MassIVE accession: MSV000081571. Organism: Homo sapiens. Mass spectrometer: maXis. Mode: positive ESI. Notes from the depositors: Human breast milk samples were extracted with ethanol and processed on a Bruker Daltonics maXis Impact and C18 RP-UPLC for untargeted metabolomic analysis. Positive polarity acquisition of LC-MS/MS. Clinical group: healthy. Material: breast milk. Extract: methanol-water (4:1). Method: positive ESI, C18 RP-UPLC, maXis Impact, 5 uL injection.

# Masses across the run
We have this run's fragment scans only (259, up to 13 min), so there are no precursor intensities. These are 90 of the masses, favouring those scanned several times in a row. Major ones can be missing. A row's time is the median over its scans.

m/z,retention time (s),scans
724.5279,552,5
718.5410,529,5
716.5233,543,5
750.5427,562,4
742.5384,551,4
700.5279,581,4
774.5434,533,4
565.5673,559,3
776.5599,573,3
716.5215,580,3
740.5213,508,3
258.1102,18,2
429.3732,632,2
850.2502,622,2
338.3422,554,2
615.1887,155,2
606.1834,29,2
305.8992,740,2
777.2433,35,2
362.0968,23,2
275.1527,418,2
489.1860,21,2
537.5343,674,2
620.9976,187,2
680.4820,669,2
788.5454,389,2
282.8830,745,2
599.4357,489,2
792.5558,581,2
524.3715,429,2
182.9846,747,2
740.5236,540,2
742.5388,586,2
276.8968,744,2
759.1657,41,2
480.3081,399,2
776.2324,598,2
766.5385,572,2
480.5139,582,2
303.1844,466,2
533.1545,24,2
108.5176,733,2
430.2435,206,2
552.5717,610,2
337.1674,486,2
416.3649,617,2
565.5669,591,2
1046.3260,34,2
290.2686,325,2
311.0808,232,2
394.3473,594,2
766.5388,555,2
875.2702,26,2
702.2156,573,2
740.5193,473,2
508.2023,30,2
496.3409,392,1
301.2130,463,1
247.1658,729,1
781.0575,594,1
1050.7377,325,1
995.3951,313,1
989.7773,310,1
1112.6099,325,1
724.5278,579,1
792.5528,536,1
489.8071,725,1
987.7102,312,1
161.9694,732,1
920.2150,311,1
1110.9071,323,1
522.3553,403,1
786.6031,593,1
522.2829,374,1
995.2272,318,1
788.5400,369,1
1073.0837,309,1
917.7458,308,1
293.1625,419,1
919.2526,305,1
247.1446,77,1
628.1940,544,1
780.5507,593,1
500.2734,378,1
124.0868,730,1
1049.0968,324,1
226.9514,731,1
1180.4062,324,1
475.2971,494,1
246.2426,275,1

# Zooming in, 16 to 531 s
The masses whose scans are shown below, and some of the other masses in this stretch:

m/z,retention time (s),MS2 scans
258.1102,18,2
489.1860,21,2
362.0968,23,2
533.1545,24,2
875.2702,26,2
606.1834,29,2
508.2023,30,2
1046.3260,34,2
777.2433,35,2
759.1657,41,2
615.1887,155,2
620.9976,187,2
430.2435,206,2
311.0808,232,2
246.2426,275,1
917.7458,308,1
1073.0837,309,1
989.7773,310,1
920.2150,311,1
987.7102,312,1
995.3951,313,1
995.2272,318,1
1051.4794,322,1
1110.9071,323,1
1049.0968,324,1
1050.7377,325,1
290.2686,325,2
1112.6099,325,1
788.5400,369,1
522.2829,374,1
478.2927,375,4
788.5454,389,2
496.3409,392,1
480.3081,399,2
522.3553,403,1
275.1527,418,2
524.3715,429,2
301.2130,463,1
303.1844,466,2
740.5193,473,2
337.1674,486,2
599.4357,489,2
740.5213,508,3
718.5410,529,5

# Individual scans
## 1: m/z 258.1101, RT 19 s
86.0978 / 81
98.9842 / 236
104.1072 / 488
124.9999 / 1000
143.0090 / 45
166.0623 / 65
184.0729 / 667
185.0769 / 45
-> Glycero-3-phosphocholine, C8H20NO6P, [M+H]+, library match (level 2). SMILES C[N+](C)(C)CCOP(=O)([O-])OCC(O)CO.
Peak assignments:
184.0729 C5H15NO4P+ phosphocholine head group
166.0623 C5H13NO3P+ (*P(=O)([O-])OCC[N+](C)(C)C)
124.9999 C2H6O4P+ loss of C6H15NO2
104.1072 C5H14NO+ choline
98.9842 H4O4P+ loss of C8H17NO2

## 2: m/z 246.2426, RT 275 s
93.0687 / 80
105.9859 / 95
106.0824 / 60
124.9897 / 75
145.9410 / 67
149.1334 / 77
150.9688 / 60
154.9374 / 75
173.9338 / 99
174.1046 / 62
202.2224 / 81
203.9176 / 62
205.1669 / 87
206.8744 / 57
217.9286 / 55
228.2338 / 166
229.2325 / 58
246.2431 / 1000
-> Ion formula probably C14H32NO2+.

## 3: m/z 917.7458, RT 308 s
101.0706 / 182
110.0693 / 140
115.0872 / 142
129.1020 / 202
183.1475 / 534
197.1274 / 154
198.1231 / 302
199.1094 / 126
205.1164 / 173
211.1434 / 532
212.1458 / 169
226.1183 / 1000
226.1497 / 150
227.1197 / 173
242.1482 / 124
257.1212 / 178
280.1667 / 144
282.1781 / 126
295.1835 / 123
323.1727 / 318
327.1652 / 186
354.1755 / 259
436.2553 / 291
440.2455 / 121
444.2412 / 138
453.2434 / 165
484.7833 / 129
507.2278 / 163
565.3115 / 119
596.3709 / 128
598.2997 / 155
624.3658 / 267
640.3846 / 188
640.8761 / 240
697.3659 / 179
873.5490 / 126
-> Fragments with one fitting formula: 115.0872 C5H11N2O+, 101.0706 C4H9N2O+.

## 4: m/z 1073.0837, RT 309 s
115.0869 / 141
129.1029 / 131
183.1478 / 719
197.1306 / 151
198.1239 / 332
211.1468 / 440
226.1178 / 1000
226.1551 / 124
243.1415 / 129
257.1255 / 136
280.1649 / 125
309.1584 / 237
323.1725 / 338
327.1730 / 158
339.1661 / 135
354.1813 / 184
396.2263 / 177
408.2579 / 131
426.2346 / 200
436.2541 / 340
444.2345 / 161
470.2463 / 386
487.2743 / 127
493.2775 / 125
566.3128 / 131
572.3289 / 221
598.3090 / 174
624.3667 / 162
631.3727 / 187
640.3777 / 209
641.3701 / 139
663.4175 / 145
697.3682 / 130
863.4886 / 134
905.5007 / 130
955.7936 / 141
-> Fragments with one fitting formula: 129.1029 C6H13N2O+, 115.0869 C5H11N2O+.

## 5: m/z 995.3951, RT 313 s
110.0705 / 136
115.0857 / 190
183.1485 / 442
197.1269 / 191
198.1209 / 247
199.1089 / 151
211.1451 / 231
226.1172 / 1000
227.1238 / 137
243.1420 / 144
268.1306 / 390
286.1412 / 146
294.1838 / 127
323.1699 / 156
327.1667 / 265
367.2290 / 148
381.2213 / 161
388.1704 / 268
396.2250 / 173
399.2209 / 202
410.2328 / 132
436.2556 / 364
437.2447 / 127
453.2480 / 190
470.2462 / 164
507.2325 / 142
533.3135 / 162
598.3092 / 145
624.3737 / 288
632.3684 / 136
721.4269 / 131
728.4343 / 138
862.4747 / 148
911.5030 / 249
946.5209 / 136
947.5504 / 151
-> Fragments with one fitting formula: 115.0857 C5H11N2O+, 110.0705 C5H8N3+.

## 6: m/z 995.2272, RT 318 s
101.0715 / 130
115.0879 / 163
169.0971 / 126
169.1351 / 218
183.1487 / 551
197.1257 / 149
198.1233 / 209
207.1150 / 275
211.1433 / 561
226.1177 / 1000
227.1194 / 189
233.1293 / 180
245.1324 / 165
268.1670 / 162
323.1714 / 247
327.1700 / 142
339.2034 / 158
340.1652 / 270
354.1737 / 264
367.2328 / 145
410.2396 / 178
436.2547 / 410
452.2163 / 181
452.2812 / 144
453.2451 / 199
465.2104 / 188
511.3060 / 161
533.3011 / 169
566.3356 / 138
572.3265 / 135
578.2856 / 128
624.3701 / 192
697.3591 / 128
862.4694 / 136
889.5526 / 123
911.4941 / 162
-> Fragments with one fitting formula: 169.0971 C8H13N2O2+, 101.0715 C4H9N2O+.

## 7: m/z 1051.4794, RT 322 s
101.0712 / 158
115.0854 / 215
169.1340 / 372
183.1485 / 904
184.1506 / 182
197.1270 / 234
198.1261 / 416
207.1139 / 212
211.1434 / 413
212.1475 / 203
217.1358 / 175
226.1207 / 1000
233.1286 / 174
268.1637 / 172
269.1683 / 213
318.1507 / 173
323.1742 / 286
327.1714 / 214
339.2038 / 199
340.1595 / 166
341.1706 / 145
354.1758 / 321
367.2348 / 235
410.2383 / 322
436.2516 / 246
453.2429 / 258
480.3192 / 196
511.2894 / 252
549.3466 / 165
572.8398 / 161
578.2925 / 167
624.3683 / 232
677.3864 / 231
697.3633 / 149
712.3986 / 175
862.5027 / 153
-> Fragments with one fitting formula: 169.1340 C9H17N2O+, 101.0712 C4H9N2O+.

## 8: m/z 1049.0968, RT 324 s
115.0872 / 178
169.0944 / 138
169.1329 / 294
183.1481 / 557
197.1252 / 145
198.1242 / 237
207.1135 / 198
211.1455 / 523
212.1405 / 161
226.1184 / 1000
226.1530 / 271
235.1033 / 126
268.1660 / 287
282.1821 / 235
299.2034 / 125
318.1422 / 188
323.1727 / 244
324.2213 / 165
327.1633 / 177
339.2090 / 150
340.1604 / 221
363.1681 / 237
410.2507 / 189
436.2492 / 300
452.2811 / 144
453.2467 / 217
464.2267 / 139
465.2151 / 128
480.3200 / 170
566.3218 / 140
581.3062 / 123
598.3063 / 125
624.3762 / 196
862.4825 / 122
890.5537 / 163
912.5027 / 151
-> Fragments with one fitting formula: 115.0872 C5H11N2O+.

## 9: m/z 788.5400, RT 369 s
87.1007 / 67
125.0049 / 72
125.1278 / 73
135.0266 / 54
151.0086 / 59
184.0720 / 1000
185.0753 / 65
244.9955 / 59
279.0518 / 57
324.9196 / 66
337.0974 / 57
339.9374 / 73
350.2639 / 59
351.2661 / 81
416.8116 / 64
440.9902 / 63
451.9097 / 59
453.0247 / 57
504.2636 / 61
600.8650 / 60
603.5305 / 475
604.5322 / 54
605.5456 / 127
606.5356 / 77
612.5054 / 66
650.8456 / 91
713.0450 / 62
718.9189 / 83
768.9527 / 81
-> PS 36:2, C42H78NO10P, [M+H]+; phosphatidylserine by its class-specific fragments.
Peak assignments:
351.2661 C18H40O4P+
337.0974 C20H18O3P+

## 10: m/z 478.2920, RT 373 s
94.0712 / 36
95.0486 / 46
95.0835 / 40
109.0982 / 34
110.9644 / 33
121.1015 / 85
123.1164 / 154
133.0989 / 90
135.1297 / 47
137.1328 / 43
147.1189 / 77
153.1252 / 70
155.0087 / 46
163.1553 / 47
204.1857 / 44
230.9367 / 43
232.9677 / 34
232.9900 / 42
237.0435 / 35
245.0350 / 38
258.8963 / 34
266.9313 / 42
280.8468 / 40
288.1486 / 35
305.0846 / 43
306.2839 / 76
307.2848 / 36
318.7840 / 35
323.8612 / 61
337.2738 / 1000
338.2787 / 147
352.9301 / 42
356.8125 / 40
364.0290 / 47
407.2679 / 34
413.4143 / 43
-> lysophosphatidylethanolamine; LPE 18:2; C23H44NO7P; [M+H]+.
Peak assignments:
337.2738 C21H37O3+ loss of C2H8NO4P
137.1328 C10H17+
123.1164 C9H15+
121.1015 C9H13+
95.0486 C6H7O+

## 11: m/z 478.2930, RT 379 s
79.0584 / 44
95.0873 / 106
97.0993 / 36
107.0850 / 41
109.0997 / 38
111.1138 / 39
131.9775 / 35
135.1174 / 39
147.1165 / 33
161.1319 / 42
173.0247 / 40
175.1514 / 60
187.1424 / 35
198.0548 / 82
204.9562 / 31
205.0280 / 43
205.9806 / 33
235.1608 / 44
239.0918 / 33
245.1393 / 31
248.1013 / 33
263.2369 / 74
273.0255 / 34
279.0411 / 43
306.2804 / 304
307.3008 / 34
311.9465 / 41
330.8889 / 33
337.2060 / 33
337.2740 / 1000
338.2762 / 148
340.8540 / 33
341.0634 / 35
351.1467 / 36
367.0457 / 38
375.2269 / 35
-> [M+H]+ of LPE 18:2, C23H44NO7P (rule-based lipid annotation).
Peak assignments:
337.2740 C21H37O3+ loss of C2H8NO4P
306.2804 C20H36NO+ loss of C3H9O6P
263.2369 C18H31O+
198.0548 C12H8NO2+
161.1319 C12H17+
107.0850 C8H11+

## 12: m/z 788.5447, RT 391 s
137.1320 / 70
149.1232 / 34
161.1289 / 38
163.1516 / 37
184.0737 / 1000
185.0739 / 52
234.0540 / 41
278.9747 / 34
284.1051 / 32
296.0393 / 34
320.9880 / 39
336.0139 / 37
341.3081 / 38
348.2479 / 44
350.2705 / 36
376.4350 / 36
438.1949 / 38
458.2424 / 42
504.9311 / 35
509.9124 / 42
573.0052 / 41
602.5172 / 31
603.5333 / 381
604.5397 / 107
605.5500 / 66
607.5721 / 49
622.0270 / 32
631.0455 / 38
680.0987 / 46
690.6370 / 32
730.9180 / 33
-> Level 3: PS 36:2 | C42H78NO10P | [M+H]+.
Peak assignments:
605.5500 C39H73O4+ loss of C3H6NO6P
604.5397 C35H75NO4P+ loss of C7H4O6
603.5333 C39H71O4+ loss of C3H8NO6P
234.0540 C15H8NO2+
137.1320 C10H17+

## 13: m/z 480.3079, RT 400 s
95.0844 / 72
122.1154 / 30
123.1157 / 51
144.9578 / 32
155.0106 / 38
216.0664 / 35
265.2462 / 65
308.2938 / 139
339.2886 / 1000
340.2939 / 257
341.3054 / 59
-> lysophosphatidylethanolamine; LPE 18:1; C23H46NO7P; [M+H]+.
Peak assignments:
341.3054 C21H41O3+ loss of C2H6NO4P
339.2886 C21H39O3+ loss of C2H8NO4P
308.2938 C20H38NO+ loss of C3H9O6P

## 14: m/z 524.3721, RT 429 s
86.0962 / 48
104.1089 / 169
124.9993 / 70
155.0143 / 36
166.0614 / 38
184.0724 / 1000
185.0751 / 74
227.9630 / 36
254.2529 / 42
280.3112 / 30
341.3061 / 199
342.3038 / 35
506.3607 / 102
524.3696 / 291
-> The ion is C26H55NO7P+.
Peak assignments:
524.3696 C26H55NO7P+ (precursor)
506.3607 C26H53NO6P+ loss of H2O
341.3061 C21H41O3+ loss of C5H14NO4P
184.0724 C5H15NO4P+
124.9993 C2H6O4P+
86.0962 C5H12N+

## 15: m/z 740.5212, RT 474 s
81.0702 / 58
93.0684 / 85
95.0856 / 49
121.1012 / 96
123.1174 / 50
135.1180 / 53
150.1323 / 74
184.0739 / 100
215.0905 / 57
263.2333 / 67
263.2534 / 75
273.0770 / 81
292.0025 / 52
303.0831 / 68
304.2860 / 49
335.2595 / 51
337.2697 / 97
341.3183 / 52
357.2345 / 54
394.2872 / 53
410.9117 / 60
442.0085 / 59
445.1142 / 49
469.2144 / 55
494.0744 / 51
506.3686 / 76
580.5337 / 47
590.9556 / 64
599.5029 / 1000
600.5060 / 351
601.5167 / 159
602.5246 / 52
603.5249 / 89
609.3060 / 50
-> The ion is C41H75NO8P+. Likely class: Glycerophospholipids.
Peak assignments:
601.5167 C39H69O4+ loss of C2H6NO4P
599.5029 C39H67O4+ loss of C2H8NO4P
341.3183 C25H41+
335.2595 C21H35O3+
304.2860 C17H38NO3+
273.0770 C15H13O5+
215.0905 C10H15O5+
184.0739 C5H15NO4P+
123.1174 C9H15+
121.1012 C9H13+
95.0856 C7H11+
81.0702 C6H9+

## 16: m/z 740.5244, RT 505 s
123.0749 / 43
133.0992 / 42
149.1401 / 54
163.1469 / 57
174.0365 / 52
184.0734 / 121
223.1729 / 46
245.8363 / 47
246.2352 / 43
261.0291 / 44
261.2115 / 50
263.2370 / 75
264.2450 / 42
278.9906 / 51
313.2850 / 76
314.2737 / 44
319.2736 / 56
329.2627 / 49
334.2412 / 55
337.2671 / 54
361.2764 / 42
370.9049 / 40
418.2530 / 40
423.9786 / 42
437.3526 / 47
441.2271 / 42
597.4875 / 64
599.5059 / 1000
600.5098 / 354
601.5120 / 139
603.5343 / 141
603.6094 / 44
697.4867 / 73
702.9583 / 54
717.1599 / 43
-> The ion is C41H75NO8P+. Likely class: Glycerophospholipids.
Peak assignments:
603.5343 C39H71O4+ loss of C2H4NO4P
599.5059 C39H67O4+ loss of C2H8NO4P
263.2370 C18H31O+
184.0734 C5H15NO4P+

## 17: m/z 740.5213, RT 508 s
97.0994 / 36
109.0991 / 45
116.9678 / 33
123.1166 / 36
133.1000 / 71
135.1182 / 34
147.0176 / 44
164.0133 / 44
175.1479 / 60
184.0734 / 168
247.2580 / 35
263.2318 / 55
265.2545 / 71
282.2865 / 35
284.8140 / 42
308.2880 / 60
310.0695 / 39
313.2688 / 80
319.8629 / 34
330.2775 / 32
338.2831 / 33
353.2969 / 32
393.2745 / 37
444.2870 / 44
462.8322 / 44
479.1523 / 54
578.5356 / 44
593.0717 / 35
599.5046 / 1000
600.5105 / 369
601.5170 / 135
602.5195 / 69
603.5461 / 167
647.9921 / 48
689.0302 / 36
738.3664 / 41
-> The ion is C41H75NO8P+.
Peak assignments:
601.5170 C39H69O4+ loss of C2H6NO4P
599.5046 C39H67O4+ loss of C2H8NO4P
444.2870 C23H43NO5P+
184.0734 C5H15NO4P+
175.1479 C13H19+

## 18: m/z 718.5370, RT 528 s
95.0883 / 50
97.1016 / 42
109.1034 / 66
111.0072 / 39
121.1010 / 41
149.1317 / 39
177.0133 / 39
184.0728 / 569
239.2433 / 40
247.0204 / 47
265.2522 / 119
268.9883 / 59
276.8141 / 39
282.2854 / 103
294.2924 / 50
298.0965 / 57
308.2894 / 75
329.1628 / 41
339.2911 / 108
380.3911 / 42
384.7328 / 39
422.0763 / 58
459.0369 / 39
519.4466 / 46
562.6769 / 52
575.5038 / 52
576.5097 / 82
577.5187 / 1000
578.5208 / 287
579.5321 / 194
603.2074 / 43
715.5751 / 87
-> The ion is C39H77NO8P+.
Peak assignments:
579.5321 C37H71O4+ loss of C2H6NO4P
577.5187 C37H69O4+ loss of C2H8NO4P
576.5097 C33H71NO4P+ loss of C6H6O4
575.5038 C37H67O4+
339.2911 C24H37N+•
265.2522 C18H33O+
184.0728 C5H15NO4P+
121.1010 C9H13+
97.1016 C7H13+

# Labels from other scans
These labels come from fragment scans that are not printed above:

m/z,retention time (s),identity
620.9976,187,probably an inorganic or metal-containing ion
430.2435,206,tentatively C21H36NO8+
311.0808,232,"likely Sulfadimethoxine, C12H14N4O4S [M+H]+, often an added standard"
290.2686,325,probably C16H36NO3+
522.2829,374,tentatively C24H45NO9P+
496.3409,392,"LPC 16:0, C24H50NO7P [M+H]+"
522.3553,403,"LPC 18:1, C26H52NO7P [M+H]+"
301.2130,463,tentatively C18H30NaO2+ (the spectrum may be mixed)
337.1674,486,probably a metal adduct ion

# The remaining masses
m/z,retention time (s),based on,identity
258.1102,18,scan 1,"putatively Glycero-3-phosphocholine, C8H20NO6P [M+H]+"
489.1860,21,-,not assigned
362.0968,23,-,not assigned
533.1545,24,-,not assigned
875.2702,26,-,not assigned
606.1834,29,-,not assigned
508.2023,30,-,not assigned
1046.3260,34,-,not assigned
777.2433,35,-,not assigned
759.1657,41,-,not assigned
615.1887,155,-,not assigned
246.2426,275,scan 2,tentatively C14H32NO2+
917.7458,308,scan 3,not assigned
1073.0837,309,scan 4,not assigned
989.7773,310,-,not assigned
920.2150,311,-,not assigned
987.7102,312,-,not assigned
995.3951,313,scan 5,not assigned
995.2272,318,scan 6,not assigned
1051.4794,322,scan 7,not assigned
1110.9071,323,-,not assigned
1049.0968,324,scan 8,not assigned
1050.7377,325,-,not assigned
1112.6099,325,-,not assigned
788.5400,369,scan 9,"PS 36:2, C42H78NO10P [M+H]+"
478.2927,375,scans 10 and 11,"LPE 18:2, C23H44NO7P [M+H]+"
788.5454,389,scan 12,"PS 36:2, C42H78NO10P [M+H]+"
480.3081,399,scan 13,"LPE 18:1, C23H46NO7P [M+H]+"
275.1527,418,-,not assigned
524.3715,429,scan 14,C26H55NO7P+
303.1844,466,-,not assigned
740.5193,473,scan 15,C41H75NO8P+
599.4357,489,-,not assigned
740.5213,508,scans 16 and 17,C41H75NO8P+
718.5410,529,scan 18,C39H77NO8P+